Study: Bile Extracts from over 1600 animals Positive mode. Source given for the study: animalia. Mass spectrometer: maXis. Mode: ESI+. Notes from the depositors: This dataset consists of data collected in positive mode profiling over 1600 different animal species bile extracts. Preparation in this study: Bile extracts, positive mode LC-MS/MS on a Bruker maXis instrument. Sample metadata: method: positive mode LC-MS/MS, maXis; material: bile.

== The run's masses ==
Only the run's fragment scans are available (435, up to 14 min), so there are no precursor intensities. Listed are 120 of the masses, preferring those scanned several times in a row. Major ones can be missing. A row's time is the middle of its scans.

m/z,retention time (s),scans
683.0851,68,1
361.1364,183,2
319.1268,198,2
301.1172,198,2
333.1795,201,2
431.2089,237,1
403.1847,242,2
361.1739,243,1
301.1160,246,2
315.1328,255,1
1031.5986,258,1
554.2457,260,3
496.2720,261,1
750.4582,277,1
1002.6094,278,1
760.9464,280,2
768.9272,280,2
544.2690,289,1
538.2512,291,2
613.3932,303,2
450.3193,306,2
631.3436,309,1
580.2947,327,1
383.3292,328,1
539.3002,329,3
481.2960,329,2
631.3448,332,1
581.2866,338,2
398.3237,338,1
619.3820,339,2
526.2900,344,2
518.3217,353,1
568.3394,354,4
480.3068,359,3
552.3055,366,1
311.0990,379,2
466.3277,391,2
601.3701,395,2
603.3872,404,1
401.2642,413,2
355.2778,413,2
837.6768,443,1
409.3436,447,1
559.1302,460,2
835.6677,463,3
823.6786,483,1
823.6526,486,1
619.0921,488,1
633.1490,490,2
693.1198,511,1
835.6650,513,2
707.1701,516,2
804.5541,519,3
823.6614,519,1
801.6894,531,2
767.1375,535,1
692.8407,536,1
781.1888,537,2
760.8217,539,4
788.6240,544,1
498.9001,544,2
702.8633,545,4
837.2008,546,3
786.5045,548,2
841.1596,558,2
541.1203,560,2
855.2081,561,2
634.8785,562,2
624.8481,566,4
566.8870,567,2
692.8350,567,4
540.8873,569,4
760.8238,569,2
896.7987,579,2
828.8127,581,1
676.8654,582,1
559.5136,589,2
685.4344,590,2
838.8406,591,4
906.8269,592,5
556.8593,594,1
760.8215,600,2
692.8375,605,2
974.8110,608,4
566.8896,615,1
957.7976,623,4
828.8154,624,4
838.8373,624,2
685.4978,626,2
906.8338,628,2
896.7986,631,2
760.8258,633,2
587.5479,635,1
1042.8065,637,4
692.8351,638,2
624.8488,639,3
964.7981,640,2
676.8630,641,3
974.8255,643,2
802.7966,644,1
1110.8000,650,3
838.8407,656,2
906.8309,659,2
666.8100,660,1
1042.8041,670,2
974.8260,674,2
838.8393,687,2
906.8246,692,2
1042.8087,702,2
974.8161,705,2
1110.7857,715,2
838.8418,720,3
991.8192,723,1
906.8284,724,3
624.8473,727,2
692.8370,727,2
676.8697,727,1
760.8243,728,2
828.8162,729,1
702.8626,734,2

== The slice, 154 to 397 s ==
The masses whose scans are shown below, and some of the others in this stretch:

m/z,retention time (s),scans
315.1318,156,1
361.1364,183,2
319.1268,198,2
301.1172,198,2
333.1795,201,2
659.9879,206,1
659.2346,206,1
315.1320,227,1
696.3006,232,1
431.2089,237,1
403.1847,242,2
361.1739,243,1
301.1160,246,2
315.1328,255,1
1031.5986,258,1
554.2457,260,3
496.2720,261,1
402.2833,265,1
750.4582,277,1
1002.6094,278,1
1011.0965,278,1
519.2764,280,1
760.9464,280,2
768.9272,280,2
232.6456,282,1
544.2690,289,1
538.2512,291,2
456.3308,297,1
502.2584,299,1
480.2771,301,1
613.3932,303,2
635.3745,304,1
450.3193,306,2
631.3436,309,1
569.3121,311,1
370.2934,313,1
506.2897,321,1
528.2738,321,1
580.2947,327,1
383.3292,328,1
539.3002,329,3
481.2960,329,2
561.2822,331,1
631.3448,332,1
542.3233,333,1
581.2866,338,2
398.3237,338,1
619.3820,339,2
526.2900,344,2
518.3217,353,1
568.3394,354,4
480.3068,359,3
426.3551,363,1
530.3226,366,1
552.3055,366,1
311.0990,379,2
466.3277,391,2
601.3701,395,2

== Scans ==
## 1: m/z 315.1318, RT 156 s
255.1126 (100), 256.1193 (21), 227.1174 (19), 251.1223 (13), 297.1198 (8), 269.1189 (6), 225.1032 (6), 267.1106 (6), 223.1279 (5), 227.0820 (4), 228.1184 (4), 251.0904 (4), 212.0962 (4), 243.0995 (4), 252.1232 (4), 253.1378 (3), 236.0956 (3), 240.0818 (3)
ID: Ion C17H19N2O4+, likely [M+H]+ of C17H18N2O4; structure open. This scan alone may not settle the call.
Peak assignments:
m/z 256.1193 C15H16N2O2+•
m/z 255.1126 C15H15N2O2+ (C2H4O2 lost)
m/z 227.1174 C14H15N2O+ (C3H4O3 lost)
m/z 227.0820 C13H11N2O2+ (C4H8O2 lost)

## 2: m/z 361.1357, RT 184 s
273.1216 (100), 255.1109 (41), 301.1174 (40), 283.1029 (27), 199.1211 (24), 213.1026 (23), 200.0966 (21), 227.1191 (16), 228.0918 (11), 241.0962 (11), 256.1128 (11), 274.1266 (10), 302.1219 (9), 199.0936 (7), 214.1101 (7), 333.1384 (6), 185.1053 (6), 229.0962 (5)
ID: Ion C18H21N2O6+, likely [M+H]+ of C18H20N2O6; structure open.
Possible structures for C18H20N2O6 [M+H]+ (probability):
CC1=C(CCC(=O)O)C(=Cc2[nH]c(C=O)c(C)c2CCC(=O)O)NC1=O (in silico) (0.09)
Cc1c(-c2[nH]c(C=O)c(CCC(=O)O)c2C)[nH]c(C=O)c1CCC(=O)O (in silico) (0.03)
Cc1c(C=O)[nH]c(-c2[nH]c(C=O)c(C)c2CCC(=O)O)c1CCC(=O)O (in silico) (0.03)
not listed (0.85)
Peak assignments:
m/z 301.1174 C16H17N2O4+ (C2H4O2 lost)
m/z 273.1216 C15H17N2O3+ (C3H4O3 lost)
m/z 255.1109 C12H17NO5+•
m/z 241.0962 C14H13N2O2+
m/z 213.1026 C13H13N2O+

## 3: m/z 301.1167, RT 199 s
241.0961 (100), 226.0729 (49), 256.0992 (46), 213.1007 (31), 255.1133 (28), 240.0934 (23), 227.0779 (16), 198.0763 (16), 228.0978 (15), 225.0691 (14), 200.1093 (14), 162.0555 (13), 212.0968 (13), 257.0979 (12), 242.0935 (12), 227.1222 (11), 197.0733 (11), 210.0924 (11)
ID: Ion C16H17N2O4+, likely [M+H]+ of C16H16N2O4; structure open.
Possible structures for C16H16N2O4 [M+H]+ (probability):
C=CC1=C(C)C(=CC2=NC(=O)C(CCC(=O)O)=C2C)NC1=O (0.14)
CCc1cc(=O)n(C)c2c1C(=O)C1=C(NC(O)C=C1C)C2=O (0.04)
not listed (0.82)
Peak assignments:
m/z 255.1133 C15H15N2O2+ (CH2O2 lost)
m/z 242.0935 C15H14O3+•
m/z 241.0961 C14H13N2O2+ (C2H4O2 lost)
m/z 226.0729 C13H10N2O2+•
m/z 213.1007 C13H13N2O+ (C3H4O3 lost)
m/z 198.0763 C9H12NO4+
m/z 162.0555 C9H8NO2+

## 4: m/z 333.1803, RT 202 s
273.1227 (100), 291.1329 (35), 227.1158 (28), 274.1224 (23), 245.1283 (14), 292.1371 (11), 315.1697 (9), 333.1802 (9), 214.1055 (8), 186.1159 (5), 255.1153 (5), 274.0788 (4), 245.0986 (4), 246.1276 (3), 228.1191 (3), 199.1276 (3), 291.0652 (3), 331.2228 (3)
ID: Ion C18H25N2O4+, likely [M+H]+ of C18H24N2O4; structure open.
Peak assignments:
m/z 333.1802 C18H25N2O4+ precursor
m/z 315.1697 C18H23N2O3+ (H2O lost)
m/z 291.1329 C15H19N2O4+ (C3H6 lost)
m/z 273.1227 C15H17N2O3+ (C3H8O lost)
m/z 245.1283 C14H17N2O2+ (C4H8O2 lost)
m/z 227.1158 C11H17NO4+•

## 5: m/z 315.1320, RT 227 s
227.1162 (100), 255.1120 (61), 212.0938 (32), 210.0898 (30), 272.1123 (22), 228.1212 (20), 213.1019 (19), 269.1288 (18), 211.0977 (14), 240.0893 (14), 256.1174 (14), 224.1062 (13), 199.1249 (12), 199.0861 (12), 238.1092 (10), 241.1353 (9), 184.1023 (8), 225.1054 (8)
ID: Ion C17H19N2O4+, likely [M+H]+ of C17H18N2O4; structure open.

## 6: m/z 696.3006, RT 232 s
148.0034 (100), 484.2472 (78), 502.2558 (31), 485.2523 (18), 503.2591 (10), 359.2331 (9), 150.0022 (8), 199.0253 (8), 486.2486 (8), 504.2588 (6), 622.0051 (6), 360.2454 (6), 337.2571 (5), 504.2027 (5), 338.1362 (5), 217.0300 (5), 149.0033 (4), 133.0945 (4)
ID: Ion formula probably C32H51NNaO12S+.
Peak assignments:
m/z 359.2331 C24H32NaO+
m/z 217.0300 C10H10NaO2S+
m/z 150.0022 C3H4NO6+
m/z 149.0033 C6H6NaOS+

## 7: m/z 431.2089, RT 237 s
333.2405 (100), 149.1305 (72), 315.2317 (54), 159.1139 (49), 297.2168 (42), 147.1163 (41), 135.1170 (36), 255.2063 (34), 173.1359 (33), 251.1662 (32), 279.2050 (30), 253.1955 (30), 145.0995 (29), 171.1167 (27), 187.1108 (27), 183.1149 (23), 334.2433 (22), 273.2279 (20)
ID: By mass alone: 171.1167 C13H15+, 147.1163 C11H15+, 135.1170 C10H15+.

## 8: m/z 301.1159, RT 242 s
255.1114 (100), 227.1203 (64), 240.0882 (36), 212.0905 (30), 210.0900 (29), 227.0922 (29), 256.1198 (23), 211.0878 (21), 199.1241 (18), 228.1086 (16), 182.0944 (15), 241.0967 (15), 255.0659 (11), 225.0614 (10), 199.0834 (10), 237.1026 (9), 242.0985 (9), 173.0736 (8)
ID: Ion C16H17N2O4+, likely [M+H]+ of C16H16N2O4; structure open.
Peak assignments:
m/z 256.1198 C15H16N2O2+•
m/z 255.1114 C15H15N2O2+ (CH2O2 lost)
m/z 255.0659 C15H11O4+ (CH6N2 lost)
m/z 241.0967 C14H13N2O2+ (C2H4O2 lost)
m/z 240.0882 C14H12N2O2+•
m/z 237.1026 C15H13N2O+ (CH2O2 + H2O lost)
m/z 212.0905 C10H14NO4+ (C6H3N lost)
m/z 210.0900 C14H12NO+ (C2H5NO3 lost)
m/z 182.0944 C10H14O3+•

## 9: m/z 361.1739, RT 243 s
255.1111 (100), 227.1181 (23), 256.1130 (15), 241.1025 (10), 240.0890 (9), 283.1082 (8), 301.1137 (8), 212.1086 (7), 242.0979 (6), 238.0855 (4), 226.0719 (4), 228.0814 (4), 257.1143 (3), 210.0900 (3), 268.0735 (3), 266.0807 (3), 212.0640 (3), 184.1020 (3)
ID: Ion formula probably C19H25N2O5+. This scan alone may not settle the call.
Peak assignments:
m/z 283.1082 C16H15N2O3+
m/z 255.1111 C15H15N2O2+
m/z 227.1181 C14H15N2O+

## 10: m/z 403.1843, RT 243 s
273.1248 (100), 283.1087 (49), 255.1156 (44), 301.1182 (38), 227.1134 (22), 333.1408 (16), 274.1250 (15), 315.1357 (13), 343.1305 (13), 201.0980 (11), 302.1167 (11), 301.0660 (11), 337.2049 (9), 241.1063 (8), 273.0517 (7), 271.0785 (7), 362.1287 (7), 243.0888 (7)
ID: The ion is C21H27N2O6+. This scan alone may not settle the call.

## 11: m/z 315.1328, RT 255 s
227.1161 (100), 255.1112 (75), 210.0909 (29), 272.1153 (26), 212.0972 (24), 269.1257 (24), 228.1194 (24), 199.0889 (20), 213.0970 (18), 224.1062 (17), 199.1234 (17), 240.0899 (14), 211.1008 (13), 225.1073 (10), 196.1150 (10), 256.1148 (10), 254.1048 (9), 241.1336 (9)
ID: Ion C17H19N2O4+, likely [M+H]+ of C17H18N2O4; structure open.

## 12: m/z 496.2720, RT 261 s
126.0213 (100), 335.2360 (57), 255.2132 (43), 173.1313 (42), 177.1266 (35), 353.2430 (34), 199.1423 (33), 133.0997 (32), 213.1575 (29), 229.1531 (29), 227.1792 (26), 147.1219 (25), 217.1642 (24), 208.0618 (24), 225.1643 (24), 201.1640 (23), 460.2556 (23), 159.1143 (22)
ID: The ion is C26H42NO6S+.

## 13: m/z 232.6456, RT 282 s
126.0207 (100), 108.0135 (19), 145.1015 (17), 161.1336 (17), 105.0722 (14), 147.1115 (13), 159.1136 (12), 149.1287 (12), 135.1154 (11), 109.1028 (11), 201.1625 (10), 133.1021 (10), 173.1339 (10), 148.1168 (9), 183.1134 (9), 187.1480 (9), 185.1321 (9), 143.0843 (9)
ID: No annotation.

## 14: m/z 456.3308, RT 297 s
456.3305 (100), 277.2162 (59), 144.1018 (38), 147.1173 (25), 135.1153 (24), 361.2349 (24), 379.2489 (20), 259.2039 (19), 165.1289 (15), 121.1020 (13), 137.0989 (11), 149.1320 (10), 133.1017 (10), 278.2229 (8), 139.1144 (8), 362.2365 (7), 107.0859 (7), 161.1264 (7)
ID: Ion formula probably C25H46NO6+.
Peak assignments:
m/z 456.3305 C25H46NO6+ precursor
m/z 379.2489 C22H35O5+
m/z 361.2349 C22H33O4+
m/z 278.2229 C18H30O2+•
m/z 277.2162 C18H29O2+
m/z 149.1320 C11H17+
m/z 147.1173 C11H15+
m/z 144.1018 C7H14NO2+
m/z 133.1017 C10H13+
m/z 107.0859 C8H11+

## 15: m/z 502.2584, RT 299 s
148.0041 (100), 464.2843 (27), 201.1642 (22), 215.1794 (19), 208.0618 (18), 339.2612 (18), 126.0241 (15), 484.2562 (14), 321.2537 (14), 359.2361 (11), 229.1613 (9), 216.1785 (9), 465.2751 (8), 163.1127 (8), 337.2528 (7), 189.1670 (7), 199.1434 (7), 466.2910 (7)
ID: The ion is C26H41NNaO5S+. Another ion of the same compound would help confirm this.
Peak assignments:
m/z 359.2361 C21H36NaOS+
m/z 229.1613 C13H25OS+
m/z 216.1785 C12H26NS+
m/z 215.1794 C16H23+
m/z 201.1642 C15H21+
m/z 189.1670 C11H25S+
m/z 148.0041 C2H7NNaO3S+

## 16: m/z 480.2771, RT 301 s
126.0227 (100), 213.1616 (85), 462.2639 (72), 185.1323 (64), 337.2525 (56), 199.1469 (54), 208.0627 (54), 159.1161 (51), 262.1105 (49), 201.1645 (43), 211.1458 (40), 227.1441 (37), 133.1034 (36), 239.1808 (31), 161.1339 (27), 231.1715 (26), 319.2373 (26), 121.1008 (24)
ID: The ion is C26H42NO5S+. Likely class: Steroids and steroid derivatives.
Peak assignments:
m/z 462.2639 C26H40NO4S+ (H2O lost)
m/z 337.2525 C24H33O+
m/z 262.1105 C11H20NO4S+
m/z 208.0627 C7H14NO4S+
m/z 201.1645 C15H21+
m/z 199.1469 C15H19+
m/z 185.1323 C14H17+
m/z 159.1161 C12H15+
m/z 133.1034 C7H17S+
m/z 121.1008 C9H13+

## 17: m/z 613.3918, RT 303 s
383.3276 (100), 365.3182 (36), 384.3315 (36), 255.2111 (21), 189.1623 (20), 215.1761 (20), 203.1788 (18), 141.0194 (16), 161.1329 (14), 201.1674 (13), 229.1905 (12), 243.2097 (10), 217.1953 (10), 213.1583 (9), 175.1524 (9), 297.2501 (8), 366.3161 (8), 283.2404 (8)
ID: The ion is C33H57O10+. This scan alone may not settle the call.

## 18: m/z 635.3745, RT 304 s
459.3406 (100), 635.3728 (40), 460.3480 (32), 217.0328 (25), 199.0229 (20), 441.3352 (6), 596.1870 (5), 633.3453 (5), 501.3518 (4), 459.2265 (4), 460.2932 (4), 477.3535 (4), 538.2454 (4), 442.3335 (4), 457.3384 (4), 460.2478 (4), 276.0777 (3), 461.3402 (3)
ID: Ion formula probably C35H55O10+. This scan alone may not settle the call. Much of the strong signal is not assigned to this ion.

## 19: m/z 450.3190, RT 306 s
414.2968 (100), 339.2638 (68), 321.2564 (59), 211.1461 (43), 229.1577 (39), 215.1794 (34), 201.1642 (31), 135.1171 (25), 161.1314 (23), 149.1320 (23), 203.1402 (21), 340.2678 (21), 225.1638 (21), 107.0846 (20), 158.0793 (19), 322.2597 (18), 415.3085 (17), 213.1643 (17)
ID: The ion is C26H44NO5+.

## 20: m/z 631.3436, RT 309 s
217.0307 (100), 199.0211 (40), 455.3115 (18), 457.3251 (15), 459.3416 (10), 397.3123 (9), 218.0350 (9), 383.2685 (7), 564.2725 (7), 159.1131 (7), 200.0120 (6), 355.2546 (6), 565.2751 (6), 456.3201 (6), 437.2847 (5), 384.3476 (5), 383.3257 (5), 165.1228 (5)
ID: Ion C33H52NaO10+, likely [M+Na]+ of C33H52O10; structure open.
Peak assignments:
m/z 459.3416 C27H48NaO4+
m/z 455.3115 C27H44NaO4+
m/z 437.2847 C23H42NaO6+
m/z 383.3257 C25H44NaO+
m/z 217.0307 C6H10NaO7+
m/z 199.0211 C6H8NaO6+

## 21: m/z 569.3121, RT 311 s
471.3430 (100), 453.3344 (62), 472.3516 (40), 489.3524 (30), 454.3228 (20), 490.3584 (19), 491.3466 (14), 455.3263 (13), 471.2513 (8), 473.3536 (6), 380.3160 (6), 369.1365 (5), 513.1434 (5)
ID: Ion C28H50NaO8S+, likely [M+Na]+ of C28H50O8S; structure open. Likely class: Steroids and steroid derivatives.
Peak assignments:
m/z 489.3524 C28H50NaO5+ (SO3 lost)
m/z 472.3516 C28H49NaO4+•
m/z 471.3430 C28H48NaO4+ (H2O4S lost)
m/z 453.3344 C25H50NaO3S+

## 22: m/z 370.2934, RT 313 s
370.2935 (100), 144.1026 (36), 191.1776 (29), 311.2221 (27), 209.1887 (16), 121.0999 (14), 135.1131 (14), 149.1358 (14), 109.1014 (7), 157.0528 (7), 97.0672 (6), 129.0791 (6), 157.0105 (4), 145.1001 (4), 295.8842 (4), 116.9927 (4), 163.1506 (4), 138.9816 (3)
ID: The ion is C21H40NO4+. Likely class: Fatty Acyls. This scan alone may not settle the call.
Peak assignments:
m/z 370.2935 C21H40NO4+ precursor
m/z 311.2221 C18H31O4+ (C3H9N lost)
m/z 209.1887 C14H25O+
m/z 145.1001 C11H13+
m/z 144.1026 C7H14NO2+
m/z 109.1014 C8H13+

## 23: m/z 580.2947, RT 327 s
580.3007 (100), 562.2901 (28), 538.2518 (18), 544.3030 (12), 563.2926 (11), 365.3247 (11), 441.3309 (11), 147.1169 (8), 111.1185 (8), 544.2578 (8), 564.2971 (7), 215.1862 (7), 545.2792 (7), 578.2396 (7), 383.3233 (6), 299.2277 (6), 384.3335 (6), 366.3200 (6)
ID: By mass alone: 147.1169 C11H15+.

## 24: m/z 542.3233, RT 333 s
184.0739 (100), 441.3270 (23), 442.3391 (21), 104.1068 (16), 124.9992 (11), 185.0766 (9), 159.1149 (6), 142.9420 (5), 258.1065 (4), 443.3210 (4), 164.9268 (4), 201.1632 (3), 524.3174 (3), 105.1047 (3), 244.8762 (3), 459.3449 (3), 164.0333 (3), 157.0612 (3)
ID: Fragments are those of a lysophosphatidylcholine. Mass fits LPC 20:5, C28H48NO7P, as [M+H]+. The chain is known only by its carbons and double bonds.
Peak assignments:
m/z 184.0739 C5H15NO4P+
m/z 124.9992 C2H6O4P+
m/z 104.1068 C5H14NO+

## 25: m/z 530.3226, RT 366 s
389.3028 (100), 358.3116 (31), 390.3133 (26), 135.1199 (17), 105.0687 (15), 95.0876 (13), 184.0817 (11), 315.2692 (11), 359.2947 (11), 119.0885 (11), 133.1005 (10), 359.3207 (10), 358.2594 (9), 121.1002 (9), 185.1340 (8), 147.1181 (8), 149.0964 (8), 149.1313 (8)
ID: LPE 22:4, C27H48NO7P, [M+H]+; lysophosphatidylethanolamine by its class-specific fragments.
Peak assignments:
m/z 390.3133 C21H45NO3P+
m/z 389.3028 C25H41O3+
m/z 359.2947 C24H39O2+
m/z 358.3116 C24H40NO+
m/z 315.2692 C22H35O+
m/z 149.1313 C11H17+
m/z 149.0964 C10H13O+
m/z 133.1005 C10H13+
m/z 121.1002 C9H13+

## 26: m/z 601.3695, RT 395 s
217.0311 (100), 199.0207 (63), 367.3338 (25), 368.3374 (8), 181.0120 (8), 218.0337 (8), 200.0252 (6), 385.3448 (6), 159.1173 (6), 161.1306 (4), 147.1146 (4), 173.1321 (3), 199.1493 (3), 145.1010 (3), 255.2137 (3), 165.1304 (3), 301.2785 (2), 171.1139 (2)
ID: Ion C33H54NaO8+, likely [M+Na]+ of C33H54O8; structure open. Likely class: Steroids and steroid derivatives.
Peak assignments:
m/z 217.0311 C6H10NaO7+
m/z 199.0207 C6H8NaO6+
m/z 181.0120 C8H5O5+
m/z 159.1173 C12H15+

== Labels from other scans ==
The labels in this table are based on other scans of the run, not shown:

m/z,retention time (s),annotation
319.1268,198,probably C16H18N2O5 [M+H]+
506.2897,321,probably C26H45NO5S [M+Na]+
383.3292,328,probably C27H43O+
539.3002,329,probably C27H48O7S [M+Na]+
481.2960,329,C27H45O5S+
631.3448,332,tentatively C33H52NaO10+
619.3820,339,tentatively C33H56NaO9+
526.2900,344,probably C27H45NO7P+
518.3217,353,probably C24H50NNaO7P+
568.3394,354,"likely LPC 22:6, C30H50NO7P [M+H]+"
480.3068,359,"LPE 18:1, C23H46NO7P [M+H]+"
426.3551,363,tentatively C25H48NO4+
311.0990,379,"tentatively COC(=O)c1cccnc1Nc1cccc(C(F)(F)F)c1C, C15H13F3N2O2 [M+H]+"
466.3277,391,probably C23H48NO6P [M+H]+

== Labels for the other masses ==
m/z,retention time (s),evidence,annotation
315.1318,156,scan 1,probably C17H18N2O4 [M+H]+
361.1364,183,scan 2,probably C18H20N2O6 [M+H]+
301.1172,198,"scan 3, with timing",probably [M+H-H2O]+ of the molecule that gives 319.1268 (C16H18N2O5)
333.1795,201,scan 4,probably C18H24N2O4 [M+H]+
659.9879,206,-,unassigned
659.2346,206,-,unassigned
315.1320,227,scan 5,probably C17H18N2O4 [M+H]+
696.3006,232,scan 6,tentatively C32H51NNaO12S+
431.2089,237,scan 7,unassigned
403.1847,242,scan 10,probably C21H27N2O6+
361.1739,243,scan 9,tentatively C19H25N2O5+
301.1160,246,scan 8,probably C16H16N2O4 [M+H]+
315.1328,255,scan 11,probably C17H18N2O4 [M+H]+
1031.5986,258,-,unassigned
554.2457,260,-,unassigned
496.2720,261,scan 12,probably C26H42NO6S+
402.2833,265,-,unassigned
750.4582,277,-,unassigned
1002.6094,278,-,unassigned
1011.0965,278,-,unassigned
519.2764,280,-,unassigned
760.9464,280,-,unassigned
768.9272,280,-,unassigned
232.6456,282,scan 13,unassigned
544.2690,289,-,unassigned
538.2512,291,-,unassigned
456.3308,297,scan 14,tentatively C25H46NO6+
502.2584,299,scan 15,probably C26H41NNaO5S+
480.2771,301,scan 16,C26H42NO5S+
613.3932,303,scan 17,probably C33H57O10+
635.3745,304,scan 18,tentatively C35H55O10+ (the spectrum may be mixed)
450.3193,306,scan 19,probably C26H44NO5+
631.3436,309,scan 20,probably C33H52O10 [M+Na]+
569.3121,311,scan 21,probably C28H50O8S [M+Na]+
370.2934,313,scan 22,probably C21H40NO4+
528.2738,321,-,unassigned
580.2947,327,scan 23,unassigned
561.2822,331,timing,probably [M+2Na-H]+ of the molecule that gives 539.3002 (C27H48O7S)
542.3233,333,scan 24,"LPC 20:5, C28H48NO7P [M+H]+"
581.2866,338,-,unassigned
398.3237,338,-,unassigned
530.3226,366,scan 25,"LPE 22:4, C27H48NO7P [M+H]+"
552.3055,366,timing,probably [M+Na]+ of the molecule that gives 530.3226 (LPE 22:4)
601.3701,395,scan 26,probably C33H54O8 [M+Na]+

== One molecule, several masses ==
- At 198 s, 2 masses probably come from one molecule, C16H18N2O5: 319.1268 [M+H]+ and 301.1172 [M+H-H2O]+.
- At 329 s, 2 masses probably come from one molecule, C27H48O7S: 539.3002 [M+Na]+ and 561.2822 [M+2Na-H]+.
- At 366 s, 2 masses probably come from one molecule, LPE 22:4 (C27H48NO7P): 530.3226 [M+H]+ and 552.3055 [M+Na]+.